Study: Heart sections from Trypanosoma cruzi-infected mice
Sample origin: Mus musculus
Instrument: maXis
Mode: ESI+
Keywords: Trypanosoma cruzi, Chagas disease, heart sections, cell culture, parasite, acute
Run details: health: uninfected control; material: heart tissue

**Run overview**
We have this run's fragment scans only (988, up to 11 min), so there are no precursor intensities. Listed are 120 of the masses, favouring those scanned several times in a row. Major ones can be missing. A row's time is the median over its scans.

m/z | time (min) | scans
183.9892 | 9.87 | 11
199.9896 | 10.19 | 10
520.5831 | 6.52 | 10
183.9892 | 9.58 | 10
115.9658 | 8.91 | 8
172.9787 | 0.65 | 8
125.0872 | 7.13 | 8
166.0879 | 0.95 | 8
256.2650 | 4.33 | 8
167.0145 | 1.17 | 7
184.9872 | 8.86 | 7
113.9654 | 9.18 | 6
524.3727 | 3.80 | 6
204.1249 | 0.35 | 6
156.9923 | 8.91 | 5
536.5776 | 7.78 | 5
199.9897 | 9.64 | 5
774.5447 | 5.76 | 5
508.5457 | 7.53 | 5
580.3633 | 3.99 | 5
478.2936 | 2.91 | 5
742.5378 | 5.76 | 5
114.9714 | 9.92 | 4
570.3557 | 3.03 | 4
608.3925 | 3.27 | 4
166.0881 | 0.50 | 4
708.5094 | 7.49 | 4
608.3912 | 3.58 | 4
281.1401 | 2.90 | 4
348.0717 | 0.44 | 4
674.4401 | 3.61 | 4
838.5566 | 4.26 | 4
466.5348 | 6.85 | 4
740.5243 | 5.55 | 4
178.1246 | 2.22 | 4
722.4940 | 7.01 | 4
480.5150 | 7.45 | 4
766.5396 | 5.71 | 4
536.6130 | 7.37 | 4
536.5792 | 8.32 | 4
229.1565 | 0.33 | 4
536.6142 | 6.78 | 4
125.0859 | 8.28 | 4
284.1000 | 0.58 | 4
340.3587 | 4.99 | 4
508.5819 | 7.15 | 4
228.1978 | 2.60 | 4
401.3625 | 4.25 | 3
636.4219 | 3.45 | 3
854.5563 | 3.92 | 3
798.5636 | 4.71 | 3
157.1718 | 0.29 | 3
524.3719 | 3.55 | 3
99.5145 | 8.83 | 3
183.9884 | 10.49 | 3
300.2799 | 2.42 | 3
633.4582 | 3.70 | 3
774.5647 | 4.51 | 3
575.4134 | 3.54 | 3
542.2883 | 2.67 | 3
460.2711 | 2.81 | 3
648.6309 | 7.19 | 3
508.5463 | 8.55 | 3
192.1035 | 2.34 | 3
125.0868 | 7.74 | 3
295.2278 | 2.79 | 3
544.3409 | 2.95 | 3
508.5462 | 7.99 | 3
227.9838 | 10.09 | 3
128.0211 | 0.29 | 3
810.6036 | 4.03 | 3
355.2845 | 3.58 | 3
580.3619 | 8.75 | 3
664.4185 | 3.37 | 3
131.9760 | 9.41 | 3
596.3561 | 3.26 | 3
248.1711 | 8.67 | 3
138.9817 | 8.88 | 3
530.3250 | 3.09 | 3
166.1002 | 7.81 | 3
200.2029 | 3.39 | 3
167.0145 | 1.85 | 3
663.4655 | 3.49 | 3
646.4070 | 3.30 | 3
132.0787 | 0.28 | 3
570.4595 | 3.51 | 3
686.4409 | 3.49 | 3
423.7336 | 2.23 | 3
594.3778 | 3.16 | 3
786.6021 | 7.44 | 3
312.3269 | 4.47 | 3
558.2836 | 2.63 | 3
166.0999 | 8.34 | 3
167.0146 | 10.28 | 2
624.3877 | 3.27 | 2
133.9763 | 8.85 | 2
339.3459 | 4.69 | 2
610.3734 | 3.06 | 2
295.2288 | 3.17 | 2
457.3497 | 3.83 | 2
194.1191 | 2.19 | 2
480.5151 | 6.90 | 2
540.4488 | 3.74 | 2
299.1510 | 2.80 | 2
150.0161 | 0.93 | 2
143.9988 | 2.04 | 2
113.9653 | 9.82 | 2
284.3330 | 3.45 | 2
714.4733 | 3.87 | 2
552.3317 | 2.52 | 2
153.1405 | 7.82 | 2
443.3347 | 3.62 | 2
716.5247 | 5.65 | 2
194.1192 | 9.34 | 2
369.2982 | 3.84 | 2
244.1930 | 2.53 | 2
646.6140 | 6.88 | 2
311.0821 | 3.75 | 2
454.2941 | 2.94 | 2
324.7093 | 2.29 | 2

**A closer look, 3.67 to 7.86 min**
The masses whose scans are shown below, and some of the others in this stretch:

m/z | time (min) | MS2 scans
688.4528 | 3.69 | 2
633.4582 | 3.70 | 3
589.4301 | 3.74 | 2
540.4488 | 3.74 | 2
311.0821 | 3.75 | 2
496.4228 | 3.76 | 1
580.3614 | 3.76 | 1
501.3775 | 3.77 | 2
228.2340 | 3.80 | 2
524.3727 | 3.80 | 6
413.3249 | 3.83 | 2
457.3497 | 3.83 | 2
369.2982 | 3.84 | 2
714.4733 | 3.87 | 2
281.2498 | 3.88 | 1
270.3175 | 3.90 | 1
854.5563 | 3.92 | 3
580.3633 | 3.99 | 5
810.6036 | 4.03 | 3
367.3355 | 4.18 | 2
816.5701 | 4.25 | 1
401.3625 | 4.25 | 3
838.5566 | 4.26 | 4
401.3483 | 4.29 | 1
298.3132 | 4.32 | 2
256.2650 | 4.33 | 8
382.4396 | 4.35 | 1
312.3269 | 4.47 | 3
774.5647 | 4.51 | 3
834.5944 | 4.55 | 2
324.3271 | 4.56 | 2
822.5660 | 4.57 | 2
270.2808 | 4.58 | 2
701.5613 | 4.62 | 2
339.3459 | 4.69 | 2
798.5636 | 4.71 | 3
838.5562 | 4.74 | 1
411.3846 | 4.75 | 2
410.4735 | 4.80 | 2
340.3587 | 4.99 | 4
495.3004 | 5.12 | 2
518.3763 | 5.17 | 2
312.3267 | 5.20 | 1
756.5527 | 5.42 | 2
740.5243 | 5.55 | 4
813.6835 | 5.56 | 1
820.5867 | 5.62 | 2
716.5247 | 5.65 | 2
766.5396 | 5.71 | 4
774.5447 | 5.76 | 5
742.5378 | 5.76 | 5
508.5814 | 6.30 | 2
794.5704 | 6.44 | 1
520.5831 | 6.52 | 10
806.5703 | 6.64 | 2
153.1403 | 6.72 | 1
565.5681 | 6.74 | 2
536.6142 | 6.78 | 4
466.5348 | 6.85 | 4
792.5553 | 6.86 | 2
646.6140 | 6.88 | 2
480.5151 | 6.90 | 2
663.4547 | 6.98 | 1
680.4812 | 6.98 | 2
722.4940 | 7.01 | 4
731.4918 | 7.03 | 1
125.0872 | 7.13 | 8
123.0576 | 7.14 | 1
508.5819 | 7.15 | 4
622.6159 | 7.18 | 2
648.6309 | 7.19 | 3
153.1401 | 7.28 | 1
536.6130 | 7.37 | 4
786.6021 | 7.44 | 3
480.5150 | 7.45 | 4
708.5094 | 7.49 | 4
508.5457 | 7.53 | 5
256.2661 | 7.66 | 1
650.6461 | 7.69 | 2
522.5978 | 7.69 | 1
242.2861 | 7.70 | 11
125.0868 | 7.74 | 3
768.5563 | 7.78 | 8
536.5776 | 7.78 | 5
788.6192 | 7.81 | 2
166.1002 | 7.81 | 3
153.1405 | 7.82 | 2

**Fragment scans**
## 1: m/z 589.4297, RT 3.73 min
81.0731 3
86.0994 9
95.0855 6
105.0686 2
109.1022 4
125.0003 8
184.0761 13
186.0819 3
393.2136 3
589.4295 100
Small ions: 109.1022 C8H13+, 95.0855 C7H11+.

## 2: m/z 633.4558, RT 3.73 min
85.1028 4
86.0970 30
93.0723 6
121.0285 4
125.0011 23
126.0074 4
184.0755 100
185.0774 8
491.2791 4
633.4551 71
A weak lead: LPC 25:3 or its isomer PC O-25:3, C33H62NO7P, [M+NH4]+. This scan alone may not settle the call. Estimated probability 0.68.
Peak formulas, by exact mass: 633.4551 C33H66N2O7P+ precursor | 184.0755 C12H10NO+ | 121.0285 C7H5O2+ | 86.0970 C5H12N+

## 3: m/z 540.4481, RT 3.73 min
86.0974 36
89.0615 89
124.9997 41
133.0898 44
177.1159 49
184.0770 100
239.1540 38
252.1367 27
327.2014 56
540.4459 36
Small ions: 86.0974 C5H12N+. Often a marker: 86.0974 (leucine or isoleucine immonium); isomers are possible.

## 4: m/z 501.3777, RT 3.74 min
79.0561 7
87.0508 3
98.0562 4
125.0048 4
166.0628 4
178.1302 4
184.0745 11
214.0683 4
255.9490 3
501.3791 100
No confident match or formula.

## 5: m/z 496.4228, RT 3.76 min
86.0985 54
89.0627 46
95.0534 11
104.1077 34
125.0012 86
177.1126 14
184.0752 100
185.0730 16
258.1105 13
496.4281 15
Small ions: 104.1077 C5H14NO+. Often a marker: 104.1077 (choline); isomers are possible.

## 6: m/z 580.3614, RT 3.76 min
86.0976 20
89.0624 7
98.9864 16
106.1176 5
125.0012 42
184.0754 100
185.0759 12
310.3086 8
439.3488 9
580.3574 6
Tentative composition C28H55NO9P+. Estimated probability 0.58.
Peak formulas, by exact mass: 580.3574 C28H55NO9P+ precursor | 310.3086 C20H40NO+ | 184.0754 C12H10NO+ | 86.0976 C5H12N+

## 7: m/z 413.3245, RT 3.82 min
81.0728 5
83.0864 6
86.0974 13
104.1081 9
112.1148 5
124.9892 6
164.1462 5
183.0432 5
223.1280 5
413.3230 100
Small ions: 104.1081 C5H14NO+, 86.0974 C5H12N+, 83.0864 C6H11+. Often a marker: 104.1081 (choline), 86.0974 (leucine or isoleucine immonium); isomers are possible.

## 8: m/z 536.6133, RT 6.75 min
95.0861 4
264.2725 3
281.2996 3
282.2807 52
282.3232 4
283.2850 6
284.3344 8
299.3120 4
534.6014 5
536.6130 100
Tentative composition C37H78N+. This scan alone may not settle the call.

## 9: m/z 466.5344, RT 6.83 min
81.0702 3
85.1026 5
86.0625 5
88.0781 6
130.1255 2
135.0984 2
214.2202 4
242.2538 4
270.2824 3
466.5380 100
Tentative composition C32H68N+. This scan alone may not settle the call.

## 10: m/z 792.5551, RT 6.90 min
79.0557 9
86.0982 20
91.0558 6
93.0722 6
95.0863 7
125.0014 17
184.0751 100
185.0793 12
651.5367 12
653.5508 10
Ion formula C45H79NO8P+; adduct and structure open. Estimated probability 0.92. Likely class: Glycerophospholipids. This scan alone may not settle the call.
Peak formulas, by exact mass: 653.5508 C43H73O4+ | 651.5367 C43H71O4+ | 95.0863 C7H11+ | 91.0558 C7H7+ | 79.0557 C6H7+

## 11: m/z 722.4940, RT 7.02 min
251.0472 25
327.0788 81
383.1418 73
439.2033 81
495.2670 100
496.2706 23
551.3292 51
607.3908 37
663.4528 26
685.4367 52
Tentative composition C37H73NO10P+. This scan alone may not settle the call.

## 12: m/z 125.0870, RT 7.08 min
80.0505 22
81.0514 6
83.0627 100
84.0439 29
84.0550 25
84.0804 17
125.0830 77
Unassigned.

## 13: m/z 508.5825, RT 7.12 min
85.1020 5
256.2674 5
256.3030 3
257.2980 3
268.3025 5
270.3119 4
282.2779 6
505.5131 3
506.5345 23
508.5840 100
Small ions: 85.1020 C6H13+.

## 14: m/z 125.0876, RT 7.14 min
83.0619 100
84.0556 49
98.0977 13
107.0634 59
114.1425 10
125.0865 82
Unassigned.

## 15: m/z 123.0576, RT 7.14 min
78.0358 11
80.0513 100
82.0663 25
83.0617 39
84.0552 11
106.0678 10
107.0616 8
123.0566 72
Tentative composition C6H7N2O+.

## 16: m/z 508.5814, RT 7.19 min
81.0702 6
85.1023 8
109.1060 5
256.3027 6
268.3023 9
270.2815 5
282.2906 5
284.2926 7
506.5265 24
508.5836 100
Small ions: 85.1023 C6H13+, 81.0702 C6H9+.

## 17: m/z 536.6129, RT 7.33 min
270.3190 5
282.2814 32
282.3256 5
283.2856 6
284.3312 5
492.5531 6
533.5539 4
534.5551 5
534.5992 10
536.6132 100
Tentative composition C37H78N+. This scan alone may not settle the call.

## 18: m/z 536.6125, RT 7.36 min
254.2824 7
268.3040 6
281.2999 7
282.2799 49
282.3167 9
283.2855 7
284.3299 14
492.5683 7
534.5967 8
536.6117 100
Tentative composition C37H78N+. This scan alone may not settle the call.

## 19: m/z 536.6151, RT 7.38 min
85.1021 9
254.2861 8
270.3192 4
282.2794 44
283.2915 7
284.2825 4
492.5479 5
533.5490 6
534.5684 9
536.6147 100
Tentative composition C37H78N+. This scan alone may not settle the call.

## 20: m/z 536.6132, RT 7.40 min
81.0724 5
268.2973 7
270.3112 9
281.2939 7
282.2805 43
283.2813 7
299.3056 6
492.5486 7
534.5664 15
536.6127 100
Tentative composition C37H78N+. This scan alone may not settle the call.

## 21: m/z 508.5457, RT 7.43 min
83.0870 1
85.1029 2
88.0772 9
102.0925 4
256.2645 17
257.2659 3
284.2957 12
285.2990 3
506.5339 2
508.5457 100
Tentatively N-octadecylhexadecanamide, CCCCCCCCCCCCCCCCCCNC(=O)CCCCCCCCCCCCCCC or a related isomer (C34H69NO, [M+H]+). Estimated probability 0.51.
Peak formulas, by exact mass: 508.5457 C34H70NO+ precursor | 284.2957 C18H38NO+ | 256.2645 C16H34NO+ | 102.0925 C5H12NO+ | 88.0772 C4H10NO+ | 83.0870 C6H11+

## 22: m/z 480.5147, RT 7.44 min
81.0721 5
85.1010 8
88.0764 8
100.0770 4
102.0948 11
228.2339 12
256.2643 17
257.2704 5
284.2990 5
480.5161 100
Tentative composition C32H66NO+.

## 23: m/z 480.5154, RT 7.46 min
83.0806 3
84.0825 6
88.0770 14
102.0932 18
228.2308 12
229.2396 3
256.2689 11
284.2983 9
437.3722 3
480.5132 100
Ion formula C32H66NO+; adduct and structure open. This scan alone may not settle the call.

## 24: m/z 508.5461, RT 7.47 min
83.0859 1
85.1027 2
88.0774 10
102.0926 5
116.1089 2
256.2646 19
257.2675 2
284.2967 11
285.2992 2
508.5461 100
Tentatively N-octadecylhexadecanamide, CCCCCCCCCCCCCCCCCCNC(=O)CCCCCCCCCCCCCCC or a related isomer (C34H69NO, [M+H]+). Estimated probability 0.51. Likely class: Fatty Acyls.
Peak formulas, by exact mass: 508.5461 C34H70NO+ precursor | 284.2967 C18H38NO+ | 256.2646 C16H34NO+ | 102.0926 C5H12NO+ | 85.1027 C6H13+ | 83.0859 C6H11+

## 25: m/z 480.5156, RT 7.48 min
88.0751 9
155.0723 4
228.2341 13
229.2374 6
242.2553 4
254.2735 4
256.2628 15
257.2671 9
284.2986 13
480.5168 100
Ion formula C32H66NO+; adduct and structure open. This scan alone may not settle the call.

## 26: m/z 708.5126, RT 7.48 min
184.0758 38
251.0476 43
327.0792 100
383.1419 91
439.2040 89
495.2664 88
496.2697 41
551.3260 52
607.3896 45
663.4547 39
Mass differences fit C2H7N to 663.4547.

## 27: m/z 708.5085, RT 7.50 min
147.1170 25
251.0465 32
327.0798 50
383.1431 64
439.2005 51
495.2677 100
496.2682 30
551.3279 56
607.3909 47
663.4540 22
Mass differences fit C2H7N to 663.4540. Small ions: 147.1170 C11H15+.

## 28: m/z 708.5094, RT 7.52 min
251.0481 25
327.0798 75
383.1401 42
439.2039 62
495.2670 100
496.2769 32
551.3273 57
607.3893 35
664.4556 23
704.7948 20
Not annotated.

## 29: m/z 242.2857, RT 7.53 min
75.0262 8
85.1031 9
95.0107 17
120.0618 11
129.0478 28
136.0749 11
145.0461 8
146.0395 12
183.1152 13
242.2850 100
Tentative composition C16H36N+. This scan alone may not settle the call.

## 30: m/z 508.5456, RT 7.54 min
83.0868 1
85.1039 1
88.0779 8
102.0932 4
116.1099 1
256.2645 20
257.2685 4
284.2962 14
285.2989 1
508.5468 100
Tentatively N-octadecylhexadecanamide, CCCCCCCCCCCCCCCCCCNC(=O)CCCCCCCCCCCCCCC or a related isomer (C34H69NO, [M+H]+). This scan alone may not settle the call. Estimated probability 0.51.
Peak formulas, by exact mass: 508.5468 C34H70NO+ precursor | 284.2962 C18H38NO+ | 256.2645 C16H34NO+ | 83.0868 C6H11+
Possible structures for C34H69NO [M+H]+ (probability): N-octadecylhexadecanamide, CCCCCCCCCCCCCCCCCCNC(=O)CCCCCCCCCCCCCCC 0.32 | something else 0.68

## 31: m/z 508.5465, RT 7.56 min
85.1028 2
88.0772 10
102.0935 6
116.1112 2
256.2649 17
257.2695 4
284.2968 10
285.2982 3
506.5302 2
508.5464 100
Tentatively N-octadecylhexadecanamide, CCCCCCCCCCCCCCCCCCNC(=O)CCCCCCCCCCCCCCC or a related isomer (C34H69NO, [M+H]+). Estimated probability 0.51.
Peak formulas, by exact mass: 508.5464 C34H70NO+ precursor | 284.2968 C18H38NO+ | 256.2649 C16H34NO+ | 88.0772 C4H10NO+

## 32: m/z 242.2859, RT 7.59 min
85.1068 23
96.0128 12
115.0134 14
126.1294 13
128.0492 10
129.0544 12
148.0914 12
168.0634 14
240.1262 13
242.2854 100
Ion formula C16H36N+; adduct and structure open. This scan alone may not settle the call.

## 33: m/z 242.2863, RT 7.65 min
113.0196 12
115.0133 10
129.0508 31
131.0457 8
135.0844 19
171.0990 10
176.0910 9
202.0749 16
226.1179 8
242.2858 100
Ion formula C16H36N+; adduct and structure open. This scan alone may not settle the call.

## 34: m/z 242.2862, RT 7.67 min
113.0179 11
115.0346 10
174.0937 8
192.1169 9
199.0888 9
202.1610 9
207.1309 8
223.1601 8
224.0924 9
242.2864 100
Tentative composition C16H36N+. This scan alone may not settle the call.

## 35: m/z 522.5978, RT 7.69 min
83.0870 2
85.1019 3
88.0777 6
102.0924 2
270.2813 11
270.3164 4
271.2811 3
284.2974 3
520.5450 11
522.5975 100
Tentative composition C36H76N+.

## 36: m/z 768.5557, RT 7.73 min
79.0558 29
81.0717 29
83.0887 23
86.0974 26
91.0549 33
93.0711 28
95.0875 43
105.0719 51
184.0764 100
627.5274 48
C43H79NO8P+; most likely C43H78NO8P as [M+H]+. No structure assigned. Estimated probability 0.94. Likely class: Glycerophospholipids.
Peak formulas, by exact mass: 184.0764 C12H10NO+ | 93.0711 C7H9+ | 91.0549 C7H7+ | 86.0974 C5H12N+ | 79.0558 C6H7+

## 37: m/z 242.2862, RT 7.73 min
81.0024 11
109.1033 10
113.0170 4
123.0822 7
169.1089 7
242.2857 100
Tentative composition C16H36N+. This scan alone may not settle the call.

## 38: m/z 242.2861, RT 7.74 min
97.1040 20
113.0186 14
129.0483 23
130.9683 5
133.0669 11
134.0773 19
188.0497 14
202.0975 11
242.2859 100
Tentative composition C16H36N+. This scan alone may not settle the call. Some main peaks are unassigned, so the spectrum may be mixed.

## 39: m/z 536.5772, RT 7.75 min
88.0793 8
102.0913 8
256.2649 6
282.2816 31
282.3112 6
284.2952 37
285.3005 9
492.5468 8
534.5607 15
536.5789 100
Tentatively N-octadecyloctadecanamide, CCCCCCCCCCCCCCCCCCNC(=O)CCCCCCCCCCCCCCCCC or a related isomer (C36H73NO, [M+H]+). Estimated probability 0.60.
Peak formulas, by exact mass: 536.5789 C36H74NO+ precursor | 492.5468 C34H70N+ (loss of C2H4O) | 284.2952 C18H38NO+ | 282.2816 C18H36NO+ | 256.2649 C16H34NO+ | 102.0913 C5H12NO+

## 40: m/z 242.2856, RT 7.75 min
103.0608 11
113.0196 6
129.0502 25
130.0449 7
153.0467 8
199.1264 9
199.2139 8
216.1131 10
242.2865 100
Tentative composition C16H36N+. This scan alone may not settle the call.

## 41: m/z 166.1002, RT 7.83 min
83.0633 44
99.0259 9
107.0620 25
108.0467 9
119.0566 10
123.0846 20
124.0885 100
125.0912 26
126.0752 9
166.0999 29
No confident match or formula.

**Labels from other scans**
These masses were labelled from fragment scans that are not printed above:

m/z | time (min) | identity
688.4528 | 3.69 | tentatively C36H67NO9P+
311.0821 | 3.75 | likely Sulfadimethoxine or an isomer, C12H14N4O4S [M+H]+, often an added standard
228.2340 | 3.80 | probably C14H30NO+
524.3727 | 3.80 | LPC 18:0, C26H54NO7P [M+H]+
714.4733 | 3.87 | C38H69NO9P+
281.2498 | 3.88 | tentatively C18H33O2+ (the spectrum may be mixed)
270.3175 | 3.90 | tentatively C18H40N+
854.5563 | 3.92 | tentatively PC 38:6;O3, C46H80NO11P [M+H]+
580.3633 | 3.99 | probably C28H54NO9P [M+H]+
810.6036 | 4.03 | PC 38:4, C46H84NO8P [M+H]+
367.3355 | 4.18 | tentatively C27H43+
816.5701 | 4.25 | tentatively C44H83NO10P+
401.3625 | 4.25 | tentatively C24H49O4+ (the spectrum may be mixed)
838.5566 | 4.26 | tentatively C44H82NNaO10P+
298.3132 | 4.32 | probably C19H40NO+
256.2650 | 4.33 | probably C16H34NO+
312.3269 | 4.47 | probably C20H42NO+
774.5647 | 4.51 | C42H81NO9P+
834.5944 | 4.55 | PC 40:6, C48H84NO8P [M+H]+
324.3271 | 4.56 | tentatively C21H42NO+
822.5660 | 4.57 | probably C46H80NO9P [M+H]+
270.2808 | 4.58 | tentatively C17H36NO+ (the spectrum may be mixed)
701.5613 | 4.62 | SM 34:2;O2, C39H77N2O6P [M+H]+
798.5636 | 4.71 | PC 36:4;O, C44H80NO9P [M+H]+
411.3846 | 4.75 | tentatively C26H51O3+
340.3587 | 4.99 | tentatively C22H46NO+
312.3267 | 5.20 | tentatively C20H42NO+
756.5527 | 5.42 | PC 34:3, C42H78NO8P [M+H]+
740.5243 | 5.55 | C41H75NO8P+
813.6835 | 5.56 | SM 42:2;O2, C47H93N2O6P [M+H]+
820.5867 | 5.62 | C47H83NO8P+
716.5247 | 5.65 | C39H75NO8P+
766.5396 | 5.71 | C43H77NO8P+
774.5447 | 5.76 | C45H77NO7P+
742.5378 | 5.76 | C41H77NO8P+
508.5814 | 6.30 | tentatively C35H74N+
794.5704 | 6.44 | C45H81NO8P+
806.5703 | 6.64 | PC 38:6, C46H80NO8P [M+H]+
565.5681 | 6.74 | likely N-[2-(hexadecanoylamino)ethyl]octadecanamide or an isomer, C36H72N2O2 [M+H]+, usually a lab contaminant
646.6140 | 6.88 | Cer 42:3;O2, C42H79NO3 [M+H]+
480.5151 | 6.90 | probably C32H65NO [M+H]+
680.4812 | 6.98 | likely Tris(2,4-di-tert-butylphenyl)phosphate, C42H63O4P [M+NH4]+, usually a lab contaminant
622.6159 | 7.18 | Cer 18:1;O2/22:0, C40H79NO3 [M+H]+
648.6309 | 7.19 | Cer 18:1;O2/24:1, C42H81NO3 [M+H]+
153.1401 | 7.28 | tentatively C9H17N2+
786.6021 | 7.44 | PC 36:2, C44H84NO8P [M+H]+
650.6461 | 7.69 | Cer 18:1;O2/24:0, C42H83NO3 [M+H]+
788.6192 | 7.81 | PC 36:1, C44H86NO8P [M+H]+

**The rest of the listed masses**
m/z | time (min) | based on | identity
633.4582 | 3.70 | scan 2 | tentatively LPC 25:3 or its isomer PC O-25:3, C33H62NO7P [M+NH4]+
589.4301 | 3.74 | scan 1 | no label
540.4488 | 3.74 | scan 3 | no label
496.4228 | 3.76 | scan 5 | no label
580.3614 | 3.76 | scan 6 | tentatively C28H55NO9P+
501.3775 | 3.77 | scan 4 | no label
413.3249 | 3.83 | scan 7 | no label
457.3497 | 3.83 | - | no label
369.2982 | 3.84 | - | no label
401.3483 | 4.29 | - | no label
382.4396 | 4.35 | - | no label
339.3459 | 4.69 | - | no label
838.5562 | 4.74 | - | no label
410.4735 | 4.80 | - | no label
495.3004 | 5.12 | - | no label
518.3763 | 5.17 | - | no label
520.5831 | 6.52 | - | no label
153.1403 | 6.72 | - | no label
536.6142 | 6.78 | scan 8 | tentatively C37H78N+
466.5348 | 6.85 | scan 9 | tentatively C32H68N+
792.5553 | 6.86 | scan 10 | probably C45H79NO8P+
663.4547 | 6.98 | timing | probably [M+H]+ of the molecule that gives 680.4812 (likely Tris(2,4-di-tert-butylphenyl)phosphate), usually a lab contaminant
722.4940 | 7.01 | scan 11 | tentatively C37H73NO10P+
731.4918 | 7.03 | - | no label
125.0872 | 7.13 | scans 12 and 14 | no label
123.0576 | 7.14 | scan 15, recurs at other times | tentatively C6H7N2O+ (perhaps background, or a peak's tail)
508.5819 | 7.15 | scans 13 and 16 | no label
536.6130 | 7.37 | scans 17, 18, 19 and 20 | tentatively C37H78N+
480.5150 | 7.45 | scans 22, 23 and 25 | tentatively C32H66NO+
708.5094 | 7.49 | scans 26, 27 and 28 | no label
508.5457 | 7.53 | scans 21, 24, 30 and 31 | tentatively N-octadecylhexadecanamide or an isomer, C34H69NO [M+H]+
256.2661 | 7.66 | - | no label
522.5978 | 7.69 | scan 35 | tentatively C36H76N+
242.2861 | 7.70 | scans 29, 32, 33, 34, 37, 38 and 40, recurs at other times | tentatively C16H36N+ (perhaps background, or a peak's tail)
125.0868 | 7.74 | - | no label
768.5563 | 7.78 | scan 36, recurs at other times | probably C43H78NO8P [M+H]+ (perhaps background, or a peak's tail)
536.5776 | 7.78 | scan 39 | tentatively N-octadecyloctadecanamide or an isomer, C36H73NO [M+H]+, usually a lab contaminant
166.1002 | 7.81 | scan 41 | no label
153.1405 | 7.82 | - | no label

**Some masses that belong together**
- At 6.98 min, 2 masses probably come from one molecule, likely Tris(2,4-di-tert-butylphenyl)phosphate (C42H63O4P), usually a lab contaminant: 680.4812 [M+NH4]+ and 663.4547 [M+H]+.